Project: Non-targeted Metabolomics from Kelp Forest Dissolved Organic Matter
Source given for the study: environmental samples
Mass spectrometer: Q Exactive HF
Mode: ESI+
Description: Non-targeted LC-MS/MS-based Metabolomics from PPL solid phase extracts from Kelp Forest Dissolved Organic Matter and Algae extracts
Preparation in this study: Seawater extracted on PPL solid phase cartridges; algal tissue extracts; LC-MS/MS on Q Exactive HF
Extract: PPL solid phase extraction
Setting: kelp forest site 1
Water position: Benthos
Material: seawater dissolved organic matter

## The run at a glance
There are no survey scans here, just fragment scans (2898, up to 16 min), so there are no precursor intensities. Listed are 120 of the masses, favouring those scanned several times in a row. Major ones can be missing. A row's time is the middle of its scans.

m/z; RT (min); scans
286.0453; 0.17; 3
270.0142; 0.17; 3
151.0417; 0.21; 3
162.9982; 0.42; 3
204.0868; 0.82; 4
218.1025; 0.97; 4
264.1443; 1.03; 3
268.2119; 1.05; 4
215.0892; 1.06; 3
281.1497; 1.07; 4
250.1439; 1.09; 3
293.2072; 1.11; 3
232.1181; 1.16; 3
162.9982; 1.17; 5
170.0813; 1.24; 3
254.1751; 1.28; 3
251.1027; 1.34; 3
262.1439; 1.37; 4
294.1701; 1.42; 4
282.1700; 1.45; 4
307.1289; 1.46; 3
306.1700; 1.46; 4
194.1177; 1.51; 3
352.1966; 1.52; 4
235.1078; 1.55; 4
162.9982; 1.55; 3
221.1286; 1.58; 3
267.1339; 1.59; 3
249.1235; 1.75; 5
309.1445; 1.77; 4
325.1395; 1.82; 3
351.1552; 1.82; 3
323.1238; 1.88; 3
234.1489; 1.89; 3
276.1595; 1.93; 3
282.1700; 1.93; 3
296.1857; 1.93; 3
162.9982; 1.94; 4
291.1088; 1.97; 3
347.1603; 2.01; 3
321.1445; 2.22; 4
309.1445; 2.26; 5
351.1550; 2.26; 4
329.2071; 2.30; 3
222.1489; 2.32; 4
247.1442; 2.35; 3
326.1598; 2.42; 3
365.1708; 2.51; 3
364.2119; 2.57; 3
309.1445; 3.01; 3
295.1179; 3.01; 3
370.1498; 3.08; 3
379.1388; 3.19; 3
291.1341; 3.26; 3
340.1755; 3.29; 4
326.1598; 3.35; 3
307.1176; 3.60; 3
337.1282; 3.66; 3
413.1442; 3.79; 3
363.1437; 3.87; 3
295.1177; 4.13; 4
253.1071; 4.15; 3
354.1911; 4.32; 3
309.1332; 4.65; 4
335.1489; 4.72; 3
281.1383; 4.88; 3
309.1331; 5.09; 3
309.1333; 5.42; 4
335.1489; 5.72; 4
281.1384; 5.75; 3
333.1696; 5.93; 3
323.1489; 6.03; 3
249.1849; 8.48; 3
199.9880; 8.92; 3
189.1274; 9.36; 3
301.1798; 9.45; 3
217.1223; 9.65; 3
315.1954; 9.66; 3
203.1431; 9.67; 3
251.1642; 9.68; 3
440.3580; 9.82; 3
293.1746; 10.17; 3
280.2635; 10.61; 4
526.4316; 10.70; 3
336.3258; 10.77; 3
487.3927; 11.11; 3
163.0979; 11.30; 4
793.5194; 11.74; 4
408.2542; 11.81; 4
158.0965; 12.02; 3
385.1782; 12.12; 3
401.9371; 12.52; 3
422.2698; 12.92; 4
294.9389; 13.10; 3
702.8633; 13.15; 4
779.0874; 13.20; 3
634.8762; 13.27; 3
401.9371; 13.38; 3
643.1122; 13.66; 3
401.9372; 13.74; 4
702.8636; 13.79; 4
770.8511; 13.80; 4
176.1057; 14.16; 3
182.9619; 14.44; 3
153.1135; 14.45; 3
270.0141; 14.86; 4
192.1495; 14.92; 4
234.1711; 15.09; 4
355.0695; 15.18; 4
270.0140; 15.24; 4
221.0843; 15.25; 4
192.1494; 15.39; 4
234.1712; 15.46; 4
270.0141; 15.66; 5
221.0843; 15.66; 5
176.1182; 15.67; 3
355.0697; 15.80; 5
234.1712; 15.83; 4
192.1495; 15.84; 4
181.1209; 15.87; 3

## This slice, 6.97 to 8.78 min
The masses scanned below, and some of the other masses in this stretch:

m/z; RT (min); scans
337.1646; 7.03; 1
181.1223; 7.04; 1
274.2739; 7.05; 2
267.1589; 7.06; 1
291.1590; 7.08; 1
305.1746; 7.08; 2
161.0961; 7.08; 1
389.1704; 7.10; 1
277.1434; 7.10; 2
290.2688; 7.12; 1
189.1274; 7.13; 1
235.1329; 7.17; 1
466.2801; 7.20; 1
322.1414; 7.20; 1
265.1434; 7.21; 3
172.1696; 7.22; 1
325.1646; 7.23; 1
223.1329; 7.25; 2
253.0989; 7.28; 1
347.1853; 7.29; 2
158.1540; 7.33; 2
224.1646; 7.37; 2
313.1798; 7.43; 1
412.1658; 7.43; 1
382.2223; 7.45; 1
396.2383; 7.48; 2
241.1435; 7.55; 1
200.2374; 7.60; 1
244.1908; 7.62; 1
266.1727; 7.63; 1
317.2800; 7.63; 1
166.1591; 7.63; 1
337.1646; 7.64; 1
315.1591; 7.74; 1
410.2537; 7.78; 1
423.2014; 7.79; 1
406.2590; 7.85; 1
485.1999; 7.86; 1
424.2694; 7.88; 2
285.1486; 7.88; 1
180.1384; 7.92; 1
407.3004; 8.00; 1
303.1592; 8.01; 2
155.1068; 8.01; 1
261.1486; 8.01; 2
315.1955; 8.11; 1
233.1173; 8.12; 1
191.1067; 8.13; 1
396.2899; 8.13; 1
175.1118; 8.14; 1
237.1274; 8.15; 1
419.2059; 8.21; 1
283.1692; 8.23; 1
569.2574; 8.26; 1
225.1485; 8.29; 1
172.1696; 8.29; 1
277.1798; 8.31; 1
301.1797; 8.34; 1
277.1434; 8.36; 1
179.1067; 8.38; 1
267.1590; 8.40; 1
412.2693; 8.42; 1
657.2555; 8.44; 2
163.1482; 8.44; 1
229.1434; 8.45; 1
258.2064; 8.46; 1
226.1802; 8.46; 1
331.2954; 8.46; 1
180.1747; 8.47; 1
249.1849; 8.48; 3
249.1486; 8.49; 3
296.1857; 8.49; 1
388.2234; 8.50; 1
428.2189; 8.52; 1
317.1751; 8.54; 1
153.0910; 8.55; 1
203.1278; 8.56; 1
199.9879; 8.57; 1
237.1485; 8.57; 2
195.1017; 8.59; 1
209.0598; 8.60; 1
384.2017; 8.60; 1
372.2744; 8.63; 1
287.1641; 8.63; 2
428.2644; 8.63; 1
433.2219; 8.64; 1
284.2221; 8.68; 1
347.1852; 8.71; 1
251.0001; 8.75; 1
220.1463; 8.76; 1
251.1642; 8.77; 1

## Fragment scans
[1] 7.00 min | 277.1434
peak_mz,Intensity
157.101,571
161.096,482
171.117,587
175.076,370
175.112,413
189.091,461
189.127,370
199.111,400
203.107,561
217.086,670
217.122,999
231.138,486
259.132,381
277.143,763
The ion is C16H21O4+. (p = 1.00).
Peaks: 157.101 C12H13+; 161.096 C11H13O+; 171.117 C13H15+; 175.076 C11H11O2+; 175.112 C12H15O+; 189.091 C12H13O2+ (loss of C4H8O2); 189.127 C13H17O+ (loss of C3H4O3); 199.111 C14H15O+ (loss of C2H6O3); 203.107 C13H15O2+ (loss of C3H6O2); 217.086 C13H13O3+ (loss of C3H8O); 217.122 C14H17O2+ (loss of C2H4O2); 231.138 C15H19O2+ (loss of CH2O2); 277.143 C16H21O4+ (precursor)

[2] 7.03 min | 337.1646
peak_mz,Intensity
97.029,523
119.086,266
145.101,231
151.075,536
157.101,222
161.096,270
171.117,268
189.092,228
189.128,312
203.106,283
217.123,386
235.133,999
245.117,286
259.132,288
The ion is C18H25O6+. (p = 1.00).
Peaks: 97.029 C5H5O2+; 119.086 C9H11+; 145.101 C11H13+; 151.075 C9H11O2+; 157.101 C12H13+; 161.096 C11H13O+; 171.117 C13H15+; 189.092 C12H13O2+; 189.128 C13H17O+; 203.106 C13H15O2+; 217.123 C14H17O2+; 235.133 C14H19O3+

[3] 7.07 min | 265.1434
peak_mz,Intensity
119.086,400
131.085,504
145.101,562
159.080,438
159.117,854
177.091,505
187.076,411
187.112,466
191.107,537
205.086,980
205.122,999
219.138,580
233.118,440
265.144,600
The ion is C15H21O4+. (p = 1.00).
Peaks: 119.086 C9H11+; 131.085 C10H11+; 145.101 C11H13+; 159.080 C11H11O+; 159.117 C12H15+; 177.091 C11H13O2+ (loss of C4H8O2); 187.076 C12H11O2+; 187.112 C13H15O+ (loss of C2H6O3); 191.107 C12H15O2+ (loss of C3H6O2); 205.086 C12H13O3+ (loss of C3H8O); 219.138 C14H19O2+ (loss of CH2O2); 233.118 C14H17O3+ (loss of CH4O); 265.144 C15H21O4+ (precursor)

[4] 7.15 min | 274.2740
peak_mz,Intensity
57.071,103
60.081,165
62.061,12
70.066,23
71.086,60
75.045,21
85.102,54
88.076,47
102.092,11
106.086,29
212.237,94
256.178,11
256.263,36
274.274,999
The ion is C16H36NO2+. (p = 1.00).
Peaks: 57.071 C4H9+; 60.081 C3H10N+; 62.061 C2H8NO+; 70.066 C4H8N+; 71.086 C5H11+; 75.045 C3H7O2+; 85.102 C6H13+; 88.076 C4H10NO+; 102.092 C5H12NO+; 106.086 C4H12NO2+; 212.237 C14H30N+ (loss of C2H6O2); 274.274 C16H36NO2+ (precursor)

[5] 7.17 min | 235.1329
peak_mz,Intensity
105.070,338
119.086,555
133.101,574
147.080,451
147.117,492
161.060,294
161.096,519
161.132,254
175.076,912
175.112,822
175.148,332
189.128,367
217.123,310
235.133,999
The ion is C14H19O3+. (p = 1.00).
Peaks: 105.070 C8H9+; 119.086 C9H11+; 133.101 C10H13+; 147.080 C10H11O+ (loss of C4H8O2); 147.117 C11H15+ (loss of C3H4O3); 161.060 C10H9O2+ (loss of C4H10O); 161.096 C11H13O+ (loss of C3H6O2); 161.132 C12H17+ (loss of C2H2O3); 175.076 C11H11O2+ (loss of C3H8O); 175.112 C12H15O+ (loss of C2H4O2); 189.128 C13H17O+ (loss of CH2O2); 217.123 C14H17O2+ (loss of H2O); 235.133 C14H19O3+ (precursor)

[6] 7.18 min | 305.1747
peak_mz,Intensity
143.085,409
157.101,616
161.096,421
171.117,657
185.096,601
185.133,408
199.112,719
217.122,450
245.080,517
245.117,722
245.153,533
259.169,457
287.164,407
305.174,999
The ion is C18H25O4+. (p = 1.00).
Peaks: 143.085 C11H11+; 157.101 C12H13+; 161.096 C11H13O+; 171.117 C13H15+; 185.096 C13H13O+; 185.133 C14H17+; 199.112 C14H15O+; 245.117 C15H17O3+ (loss of C3H8O); 305.174 C18H25O4+ (precursor)

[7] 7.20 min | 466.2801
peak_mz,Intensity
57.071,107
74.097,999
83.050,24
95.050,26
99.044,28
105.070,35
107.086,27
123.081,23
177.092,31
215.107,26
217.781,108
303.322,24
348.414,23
Formula candidates: C25H40NO7+, score 0.77. Small ions: 74.097 C4H12N+.

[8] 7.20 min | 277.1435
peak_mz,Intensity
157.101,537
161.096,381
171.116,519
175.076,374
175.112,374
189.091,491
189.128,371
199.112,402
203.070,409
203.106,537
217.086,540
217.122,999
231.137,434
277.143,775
The ion is C16H21O4+. (p = 1.00).
Peaks: 157.101 C12H13+; 161.096 C11H13O+; 171.116 C13H15+; 175.076 C11H11O2+; 175.112 C12H15O+; 189.091 C12H13O2+ (loss of C4H8O2); 189.128 C13H17O+ (loss of C3H4O3); 199.112 C14H15O+ (loss of C2H6O3); 203.106 C13H15O2+ (loss of C3H6O2); 217.086 C13H13O3+ (loss of C3H8O); 217.122 C14H17O2+ (loss of C2H4O2); 277.143 C16H21O4+ (precursor)

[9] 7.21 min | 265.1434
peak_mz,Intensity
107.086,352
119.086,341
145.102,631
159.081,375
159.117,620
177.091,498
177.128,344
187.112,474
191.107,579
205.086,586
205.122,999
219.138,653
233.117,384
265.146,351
The ion is C15H21O4+. (p = 1.00).
Peaks: 107.086 C8H11+; 119.086 C9H11+; 145.102 C11H13+; 159.081 C11H11O+; 159.117 C12H15+; 177.091 C11H13O2+ (loss of C4H8O2); 177.128 C12H17O+ (loss of C3H4O3); 187.112 C13H15O+ (loss of C2H6O3); 191.107 C12H15O2+ (loss of C3H6O2); 205.086 C12H13O3+ (loss of C3H8O); 205.122 C13H17O2+ (loss of C2H4O2); 219.138 C14H19O2+ (loss of CH2O2); 233.117 C14H17O3+ (loss of CH4O); 265.146 C15H21O4+ (precursor)

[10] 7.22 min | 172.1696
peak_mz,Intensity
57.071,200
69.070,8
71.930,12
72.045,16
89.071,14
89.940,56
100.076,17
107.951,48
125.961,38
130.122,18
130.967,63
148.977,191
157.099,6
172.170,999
Tentative composition C10H22NO+.

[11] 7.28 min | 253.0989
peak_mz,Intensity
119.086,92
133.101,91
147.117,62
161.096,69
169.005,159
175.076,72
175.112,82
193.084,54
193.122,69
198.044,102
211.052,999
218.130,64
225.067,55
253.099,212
Likely metal adduct ion. (p = 0.56)

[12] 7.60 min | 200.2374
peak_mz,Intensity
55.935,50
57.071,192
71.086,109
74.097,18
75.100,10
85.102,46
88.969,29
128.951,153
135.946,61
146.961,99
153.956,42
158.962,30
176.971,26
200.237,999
The ion is C13H30N+.

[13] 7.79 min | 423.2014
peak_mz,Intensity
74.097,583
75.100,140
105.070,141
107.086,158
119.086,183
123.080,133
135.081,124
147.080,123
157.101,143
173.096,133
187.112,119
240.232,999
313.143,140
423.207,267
Tentative composition C22H31O8+. (p = 0.60).
Peaks: 105.070 C8H9+; 107.086 C8H11+; 119.086 C9H11+; 123.080 C8H11O+; 135.081 C9H11O+; 147.080 C10H11O+; 157.101 C12H13+; 173.096 C12H13O+; 187.112 C13H15O+; 313.143 C19H21O4+; 423.207 C22H31O8+ (precursor)

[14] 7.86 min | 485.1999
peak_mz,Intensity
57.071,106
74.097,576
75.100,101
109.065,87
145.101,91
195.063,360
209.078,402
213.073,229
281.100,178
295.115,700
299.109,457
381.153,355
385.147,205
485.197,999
Small ions: 145.101 C11H13+, 109.065 C7H9O+, 74.097 C4H12N+.

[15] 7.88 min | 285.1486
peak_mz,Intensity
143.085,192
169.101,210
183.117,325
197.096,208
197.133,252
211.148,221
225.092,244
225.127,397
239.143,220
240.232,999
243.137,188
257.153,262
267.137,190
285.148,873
The ion is C18H21O3+. (p = 0.99).
Peaks: 143.085 C11H11+; 169.101 C13H13+; 183.117 C14H15+; 197.096 C14H13O+ (loss of C4H8O2); 197.133 C15H17+ (loss of C3H4O3); 211.148 C16H19+ (loss of C2H2O3); 225.092 C15H13O2+ (loss of C3H8O); 225.127 C16H17O+ (loss of C2H4O2); 239.143 C17H19O+ (loss of CH2O2); 257.153 C17H21O2+ (loss of CO); 285.148 C18H21O3+ (precursor)

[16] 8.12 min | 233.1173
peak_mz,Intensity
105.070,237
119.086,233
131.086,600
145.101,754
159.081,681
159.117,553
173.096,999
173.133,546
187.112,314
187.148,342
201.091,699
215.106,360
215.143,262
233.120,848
Losses from the precursor: H2O to 215.106, CH4O to 201.091, C2H4O2 to 173.096, C2H2O3 to 159.117. Small ions: 173.133 C13H17+, 159.117 C12H15+, 145.101 C11H13+, 131.086 C10H11+, 119.086 C9H11+, 105.070 C8H9+.

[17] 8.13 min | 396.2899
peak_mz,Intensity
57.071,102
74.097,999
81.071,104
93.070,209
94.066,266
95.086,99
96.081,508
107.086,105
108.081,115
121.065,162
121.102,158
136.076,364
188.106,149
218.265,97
The ion is C26H38NO2+. (p = 0.99).
Peaks: 57.071 C4H9+; 74.097 C4H12N+; 81.071 C6H9+; 93.070 C7H9+; 94.066 C6H8N+; 95.086 C7H11+; 96.081 C6H10N+; 107.086 C8H11+; 108.081 C7H10N+; 121.065 C8H9O+; 121.102 C9H13+; 136.076 C8H10NO+

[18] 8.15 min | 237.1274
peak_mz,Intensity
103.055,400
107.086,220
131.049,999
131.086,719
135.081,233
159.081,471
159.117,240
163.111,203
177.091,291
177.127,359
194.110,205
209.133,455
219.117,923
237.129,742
The ion is C17H17O+. (p = 1.00).
Peaks: 103.055 C8H7+; 107.086 C8H11+; 131.049 C9H7O+; 131.086 C10H11+; 135.081 C9H11O+; 159.081 C11H11O+ (loss of C6H6); 194.110 C15H14+•; 209.133 C16H17+ (loss of CO); 219.117 C17H15+ (loss of H2O); 237.129 C17H17O+ (precursor)

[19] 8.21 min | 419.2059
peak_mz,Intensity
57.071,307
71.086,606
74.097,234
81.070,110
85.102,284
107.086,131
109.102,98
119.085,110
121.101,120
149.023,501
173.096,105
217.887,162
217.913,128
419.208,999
The ion is C23H31O7+. (p = 0.91).
Peaks: 57.071 C4H9+; 71.086 C5H11+; 81.070 C6H9+; 85.102 C6H13+; 107.086 C8H11+; 109.102 C8H13+; 119.085 C9H11+; 121.101 C9H13+; 149.023 C8H5O3+; 173.096 C12H13O+; 419.208 C23H31O7+ (precursor)

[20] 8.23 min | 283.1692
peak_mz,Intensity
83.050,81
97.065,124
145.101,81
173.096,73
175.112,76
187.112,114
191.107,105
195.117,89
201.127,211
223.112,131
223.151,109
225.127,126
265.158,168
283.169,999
The ion is C19H23O2+. (p = 1.00).
Peaks: 83.050 C5H7O+; 97.065 C6H9O+; 145.101 C11H13+; 173.096 C12H13O+; 175.112 C12H15O+; 187.112 C13H15O+ (loss of C6H8O); 191.107 C12H15O2+ (loss of C7H8); 195.117 C15H15+ (loss of C4H8O2); 201.127 C14H17O+ (loss of C5H6O); 223.112 C16H15O+ (loss of C3H8O); 225.127 C16H17O+ (loss of C3H6O); 283.169 C19H23O2+ (precursor)

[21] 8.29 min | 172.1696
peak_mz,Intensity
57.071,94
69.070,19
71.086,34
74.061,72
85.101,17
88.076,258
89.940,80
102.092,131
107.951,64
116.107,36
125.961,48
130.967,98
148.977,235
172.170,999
C10H22NO+; most likely C10H21NO as [M+H]+. No structure assigned. (p = 0.99).
Peaks: 57.071 C4H9+; 69.070 C5H9+; 71.086 C5H11+; 74.061 C3H8NO+ (loss of C7H14); 85.101 C6H13+ (loss of C4H9NO); 88.076 C4H10NO+ (loss of C6H12); 102.092 C5H12NO+ (loss of C5H10); 116.107 C6H14NO+ (loss of C4H8); 172.170 C10H22NO+ (precursor)
Structure candidates for C10H21NO [M+H]+, most likely first: Decanamide, CCCCCCCCCC(N)=O (0.42); none of these (0.58)

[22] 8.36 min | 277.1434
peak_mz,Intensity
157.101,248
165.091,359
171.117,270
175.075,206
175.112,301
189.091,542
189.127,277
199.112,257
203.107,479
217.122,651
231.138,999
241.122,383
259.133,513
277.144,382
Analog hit: Terrecyclic Acid | C=C1C(=O)CC2C3CCC(C(=O)O)C12CC3(C)C | [M+H]+ | delta +27.9949 | +CO. So [M+H]+ of C16H20O4. Treat the relationship as a lead only.
Peaks: 157.101 C12H13+; 165.091 C10H13O2+; 171.117 C13H15+; 175.112 C12H15O+; 189.091 C12H13O2+ (loss of C4H8O2); 189.127 C13H17O+ (loss of C3H4O3); 199.112 C14H15O+ (loss of C2H6O3); 203.107 C13H15O2+ (loss of C3H6O2); 217.122 C14H17O2+ (loss of C2H4O2); 231.138 C15H19O2+ (loss of CH2O2); 241.122 C16H17O2+ (loss of 2 H2O); 259.133 C16H19O3+ (loss of H2O); 277.144 C16H21O4+ (precursor)

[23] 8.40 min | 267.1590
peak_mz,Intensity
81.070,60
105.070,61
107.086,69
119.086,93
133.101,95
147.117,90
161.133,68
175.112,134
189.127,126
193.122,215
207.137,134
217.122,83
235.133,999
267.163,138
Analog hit: Methyl jasmonate | CCC=CCC1C(=O)CCC1CC(=O)OC | [M+H]+ | delta +42.0106 | +C2H2O. Ion C15H23O4+, neutral C15H22O4. The scaffold is a hypothesis.
Peaks: 81.070 C6H9+; 105.070 C8H9+; 107.086 C8H11+; 119.086 C9H11+; 133.101 C10H13+; 147.117 C11H15+; 161.133 C12H17+; 175.112 C12H15O+ (loss of C3H8O3); 193.122 C12H17O2+ (loss of C3H6O2); 235.133 C14H19O3+ (loss of CH4O); 267.163 C15H23O4+ (precursor)

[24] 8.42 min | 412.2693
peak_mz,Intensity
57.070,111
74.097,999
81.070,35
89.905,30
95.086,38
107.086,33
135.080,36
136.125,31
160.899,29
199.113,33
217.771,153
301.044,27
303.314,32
Formula candidates: C22H38NO6+, score 0.73. If C22H38NO6+: fragment formulas: 74.097 C4H12N+, 57.070 C4H9+.

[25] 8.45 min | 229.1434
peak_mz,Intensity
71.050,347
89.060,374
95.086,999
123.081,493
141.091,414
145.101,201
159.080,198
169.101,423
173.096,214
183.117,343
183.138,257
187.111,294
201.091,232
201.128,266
The ion is C12H21O4+. (p = 0.93).
Peaks: 71.050 C4H7O+; 89.060 C4H9O2+; 95.086 C7H11+; 123.081 C8H11O+; 141.091 C8H13O2+ (loss of C4H8O2); 145.101 C11H13+; 159.080 C11H11O+; 183.138 C11H19O2+ (loss of CH2O2)

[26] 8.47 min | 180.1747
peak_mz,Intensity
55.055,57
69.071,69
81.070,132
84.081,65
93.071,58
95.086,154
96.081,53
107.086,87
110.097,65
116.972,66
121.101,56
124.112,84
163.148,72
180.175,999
The ion is C12H22N+. May be an in-source fragment. (p = 1.00).
Peaks: 55.055 C4H7+; 69.071 C5H9+; 81.070 C6H9+ (loss of C6H13N); 84.081 C5H10N+ (loss of C7H12); 93.071 C7H9+ (loss of C5H13N); 95.086 C7H11+ (loss of C5H11N); 96.081 C6H10N+ (loss of C6H12); 107.086 C8H11+ (loss of C4H11N); 110.097 C7H12N+ (loss of C5H10); 121.101 C9H13+ (loss of C3H9N); 124.112 C8H14N+ (loss of C4H8); 163.148 C12H19+ (loss of NH3); 180.175 C12H22N+ (precursor)

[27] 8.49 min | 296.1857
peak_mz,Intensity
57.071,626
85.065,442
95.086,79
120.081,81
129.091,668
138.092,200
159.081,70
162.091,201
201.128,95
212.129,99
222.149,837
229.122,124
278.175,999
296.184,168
C16H26NO4+; most likely C16H25NO4 as [M+H]+. No structure assigned. (p = 0.93).
Peaks: 57.071 C4H9+; 85.065 C5H9O+; 95.086 C7H11+; 120.081 C8H10N+; 129.091 C7H13O2+; 138.092 C8H12NO+; 159.081 C11H11O+; 162.091 C10H12NO+; 201.128 C14H17O+; 212.129 C11H18NO3+ (loss of C5H8O); 222.149 C13H20NO2+ (loss of C3H6O2); 229.122 C15H17O2+; 278.175 C16H24NO3+ (loss of H2O); 296.184 C16H26NO4+ (precursor)

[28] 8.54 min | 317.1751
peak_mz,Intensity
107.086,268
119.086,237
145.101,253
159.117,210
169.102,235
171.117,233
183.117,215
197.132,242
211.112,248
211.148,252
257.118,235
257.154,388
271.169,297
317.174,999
The ion is C19H25O4+. (p = 0.97).
Peaks: 107.086 C8H11+; 119.086 C9H11+; 145.101 C11H13+; 159.117 C12H15+; 169.102 C13H13+; 171.117 C13H15+; 183.117 C14H15+; 197.132 C15H17+; 211.112 C15H15O+; 211.148 C16H19+; 257.118 C16H17O3+ (loss of C3H8O); 257.154 C17H21O2+ (loss of C2H4O2); 271.169 C18H23O2+ (loss of CH2O2); 317.174 C19H25O4+ (precursor)

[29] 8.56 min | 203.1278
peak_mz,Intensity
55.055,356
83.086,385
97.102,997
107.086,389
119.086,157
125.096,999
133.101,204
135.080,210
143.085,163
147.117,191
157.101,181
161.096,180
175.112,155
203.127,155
The ion is C10H19O4+. (p = 1.00).
Peaks: 55.055 C4H7+; 83.086 C6H11+; 97.102 C7H13+; 107.086 C8H11+; 119.086 C9H11+; 125.096 C8H13O+ (loss of C2H6O3); 135.080 C9H11O+; 203.127 C10H19O4+ (precursor)

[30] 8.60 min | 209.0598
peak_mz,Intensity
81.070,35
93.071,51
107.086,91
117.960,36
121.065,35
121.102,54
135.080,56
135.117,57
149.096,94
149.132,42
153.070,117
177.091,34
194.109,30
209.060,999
Tentative composition C14H9O2+.

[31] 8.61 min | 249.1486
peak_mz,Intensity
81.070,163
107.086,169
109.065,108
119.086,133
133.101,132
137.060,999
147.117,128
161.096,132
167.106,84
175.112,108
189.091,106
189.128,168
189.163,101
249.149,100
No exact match. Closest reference: 1,7,7-Trimethyl-1,2,3,3a,5a,6,7,8-Octahydrocyclopenta[c]pentalene-4-Carboxylic Acid, CC1CCC2C(C(=O)O)=CC3CC(C)(C)CC132 ([M+H]+ 235.1693), shifted by +13.9793 (+O -H2). So [M+H]+ of C15H20O3. The scaffold is a hypothesis.
Peaks: 81.070 C6H9+; 107.086 C8H11+; 109.065 C7H9O+; 119.086 C9H11+; 133.101 C10H13+; 137.060 C8H9O2+; 147.117 C11H15+; 161.096 C11H13O+ (loss of C4H8O2); 175.112 C12H15O+ (loss of C3H6O2); 189.091 C12H13O2+ (loss of C3H8O); 189.128 C13H17O+ (loss of C2H4O2); 249.149 C15H21O3+ (precursor)

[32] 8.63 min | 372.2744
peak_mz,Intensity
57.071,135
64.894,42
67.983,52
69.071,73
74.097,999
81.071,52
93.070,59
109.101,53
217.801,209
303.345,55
The ion is C20H38NO5+. (p = 0.99).
Peaks: 57.071 C4H9+; 69.071 C5H9+; 74.097 C4H12N+; 81.071 C6H9+; 93.070 C7H9+; 109.101 C8H13+

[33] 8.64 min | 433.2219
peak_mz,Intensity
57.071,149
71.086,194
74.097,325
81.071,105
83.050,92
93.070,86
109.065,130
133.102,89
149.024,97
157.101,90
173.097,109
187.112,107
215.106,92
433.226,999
Tentative composition C24H33O7+. (p = 0.58).
Peaks: 57.071 C4H9+; 71.086 C5H11+; 81.071 C6H9+; 83.050 C5H7O+; 93.070 C7H9+; 109.065 C7H9O+; 133.102 C10H13+; 149.024 C8H5O3+; 157.101 C12H13+; 173.097 C12H13O+; 187.112 C13H15O+; 433.226 C24H33O7+ (precursor)

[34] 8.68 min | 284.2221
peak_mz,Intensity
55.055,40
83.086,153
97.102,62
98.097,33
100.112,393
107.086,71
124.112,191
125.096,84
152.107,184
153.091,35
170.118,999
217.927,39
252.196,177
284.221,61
C16H30NO3+; most likely C16H29NO3 as [M+H]+. No structure assigned. (p = 0.97). Likely class: Fatty Acyls.
Peaks: 55.055 C4H7+; 83.086 C6H11+; 97.102 C7H13+; 100.112 C6H14N+; 107.086 C8H11+; 124.112 C8H14N+; 125.096 C8H13O+; 152.107 C9H14NO+; 170.118 C9H16NO2+; 252.196 C15H26NO2+ (loss of CH4O); 284.221 C16H30NO3+ (precursor)

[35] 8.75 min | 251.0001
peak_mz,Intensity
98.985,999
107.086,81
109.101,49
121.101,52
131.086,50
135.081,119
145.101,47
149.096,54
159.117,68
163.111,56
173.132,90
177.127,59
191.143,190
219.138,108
C6H14Cl2O4P+; most likely C6H13Cl2O4P as [M+H]+. No structure assigned.

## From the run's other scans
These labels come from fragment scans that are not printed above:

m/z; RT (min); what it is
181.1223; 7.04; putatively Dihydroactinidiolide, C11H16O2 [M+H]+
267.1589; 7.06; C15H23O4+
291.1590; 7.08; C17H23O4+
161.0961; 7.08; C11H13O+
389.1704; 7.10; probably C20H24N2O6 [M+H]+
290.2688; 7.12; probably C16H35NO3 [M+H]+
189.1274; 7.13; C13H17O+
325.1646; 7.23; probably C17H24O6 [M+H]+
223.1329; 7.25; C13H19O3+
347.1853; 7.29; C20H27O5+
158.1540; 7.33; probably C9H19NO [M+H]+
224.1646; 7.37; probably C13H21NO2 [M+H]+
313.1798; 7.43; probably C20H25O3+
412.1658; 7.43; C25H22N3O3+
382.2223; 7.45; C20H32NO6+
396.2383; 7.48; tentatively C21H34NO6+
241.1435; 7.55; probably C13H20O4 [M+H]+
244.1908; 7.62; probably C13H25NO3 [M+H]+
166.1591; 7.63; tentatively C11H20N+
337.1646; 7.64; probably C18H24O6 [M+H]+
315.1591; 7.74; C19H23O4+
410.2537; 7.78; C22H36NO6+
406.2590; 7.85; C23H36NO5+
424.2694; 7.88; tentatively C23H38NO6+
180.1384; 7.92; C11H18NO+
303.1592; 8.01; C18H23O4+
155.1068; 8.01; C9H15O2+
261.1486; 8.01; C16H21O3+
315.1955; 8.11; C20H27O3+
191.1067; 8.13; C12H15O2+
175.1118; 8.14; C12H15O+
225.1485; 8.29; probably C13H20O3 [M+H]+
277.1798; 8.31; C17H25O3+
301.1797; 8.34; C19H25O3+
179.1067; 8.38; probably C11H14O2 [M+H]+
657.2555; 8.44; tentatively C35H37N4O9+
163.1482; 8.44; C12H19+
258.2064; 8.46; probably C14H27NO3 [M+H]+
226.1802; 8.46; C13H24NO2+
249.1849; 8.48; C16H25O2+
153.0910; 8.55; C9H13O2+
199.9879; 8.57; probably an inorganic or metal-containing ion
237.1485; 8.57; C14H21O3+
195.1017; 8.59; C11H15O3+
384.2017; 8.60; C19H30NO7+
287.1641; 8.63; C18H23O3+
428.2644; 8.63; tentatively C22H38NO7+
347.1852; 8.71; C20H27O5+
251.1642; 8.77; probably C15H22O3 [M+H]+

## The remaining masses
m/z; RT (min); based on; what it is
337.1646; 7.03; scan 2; C18H25O6+
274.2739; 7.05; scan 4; C16H36NO2+
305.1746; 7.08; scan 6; C18H25O4+
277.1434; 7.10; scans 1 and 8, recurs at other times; C16H21O4+ (perhaps background, or a peak's tail)
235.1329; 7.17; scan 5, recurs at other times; C14H19O3+ (perhaps background, or a peak's tail)
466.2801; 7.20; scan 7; no label
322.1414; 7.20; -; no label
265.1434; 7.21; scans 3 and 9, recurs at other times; C15H21O4+ (perhaps background, or a peak's tail)
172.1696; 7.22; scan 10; tentatively C10H22NO+
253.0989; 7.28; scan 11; probably a metal adduct ion
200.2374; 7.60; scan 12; probably C13H30N+
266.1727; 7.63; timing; probably [M+Na]+ of the molecule that gives 244.1908 (C13H25NO3)
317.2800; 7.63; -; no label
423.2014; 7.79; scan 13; tentatively C22H31O8+
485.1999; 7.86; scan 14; no label
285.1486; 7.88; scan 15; C18H21O3+
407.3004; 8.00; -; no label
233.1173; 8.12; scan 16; no label
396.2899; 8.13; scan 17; C26H38NO2+
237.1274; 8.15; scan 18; C17H17O+
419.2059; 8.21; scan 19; C23H31O7+
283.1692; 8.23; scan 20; C19H23O2+
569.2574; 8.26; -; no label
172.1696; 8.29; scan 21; probably C10H21NO [M+H]+
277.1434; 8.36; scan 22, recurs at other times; probably C16H20O4 [M+H]+ (perhaps background, or a peak's tail)
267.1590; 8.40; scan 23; probably C15H22O4 [M+H]+
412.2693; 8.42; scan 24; no label
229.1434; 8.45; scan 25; C12H21O4+
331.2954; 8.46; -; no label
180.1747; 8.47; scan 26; C12H22N+
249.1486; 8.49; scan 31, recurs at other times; probably C15H20O3 [M+H]+ (perhaps background, or a peak's tail)
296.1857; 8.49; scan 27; probably C16H25NO4 [M+H]+
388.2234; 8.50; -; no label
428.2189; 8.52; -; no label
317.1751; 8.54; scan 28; C19H25O4+
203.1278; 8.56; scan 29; C10H19O4+
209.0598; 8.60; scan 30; tentatively C14H9O2+
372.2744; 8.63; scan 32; C20H38NO5+
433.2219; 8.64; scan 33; tentatively C24H33O7+
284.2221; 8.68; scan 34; probably C16H29NO3 [M+H]+
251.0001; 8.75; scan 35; probably C6H13Cl2O4P [M+H]+
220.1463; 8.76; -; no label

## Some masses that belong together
- At 7.62 min, 2 masses probably come from one molecule, C13H25NO3: 244.1908 [M+H]+ and 266.1727 [M+Na]+.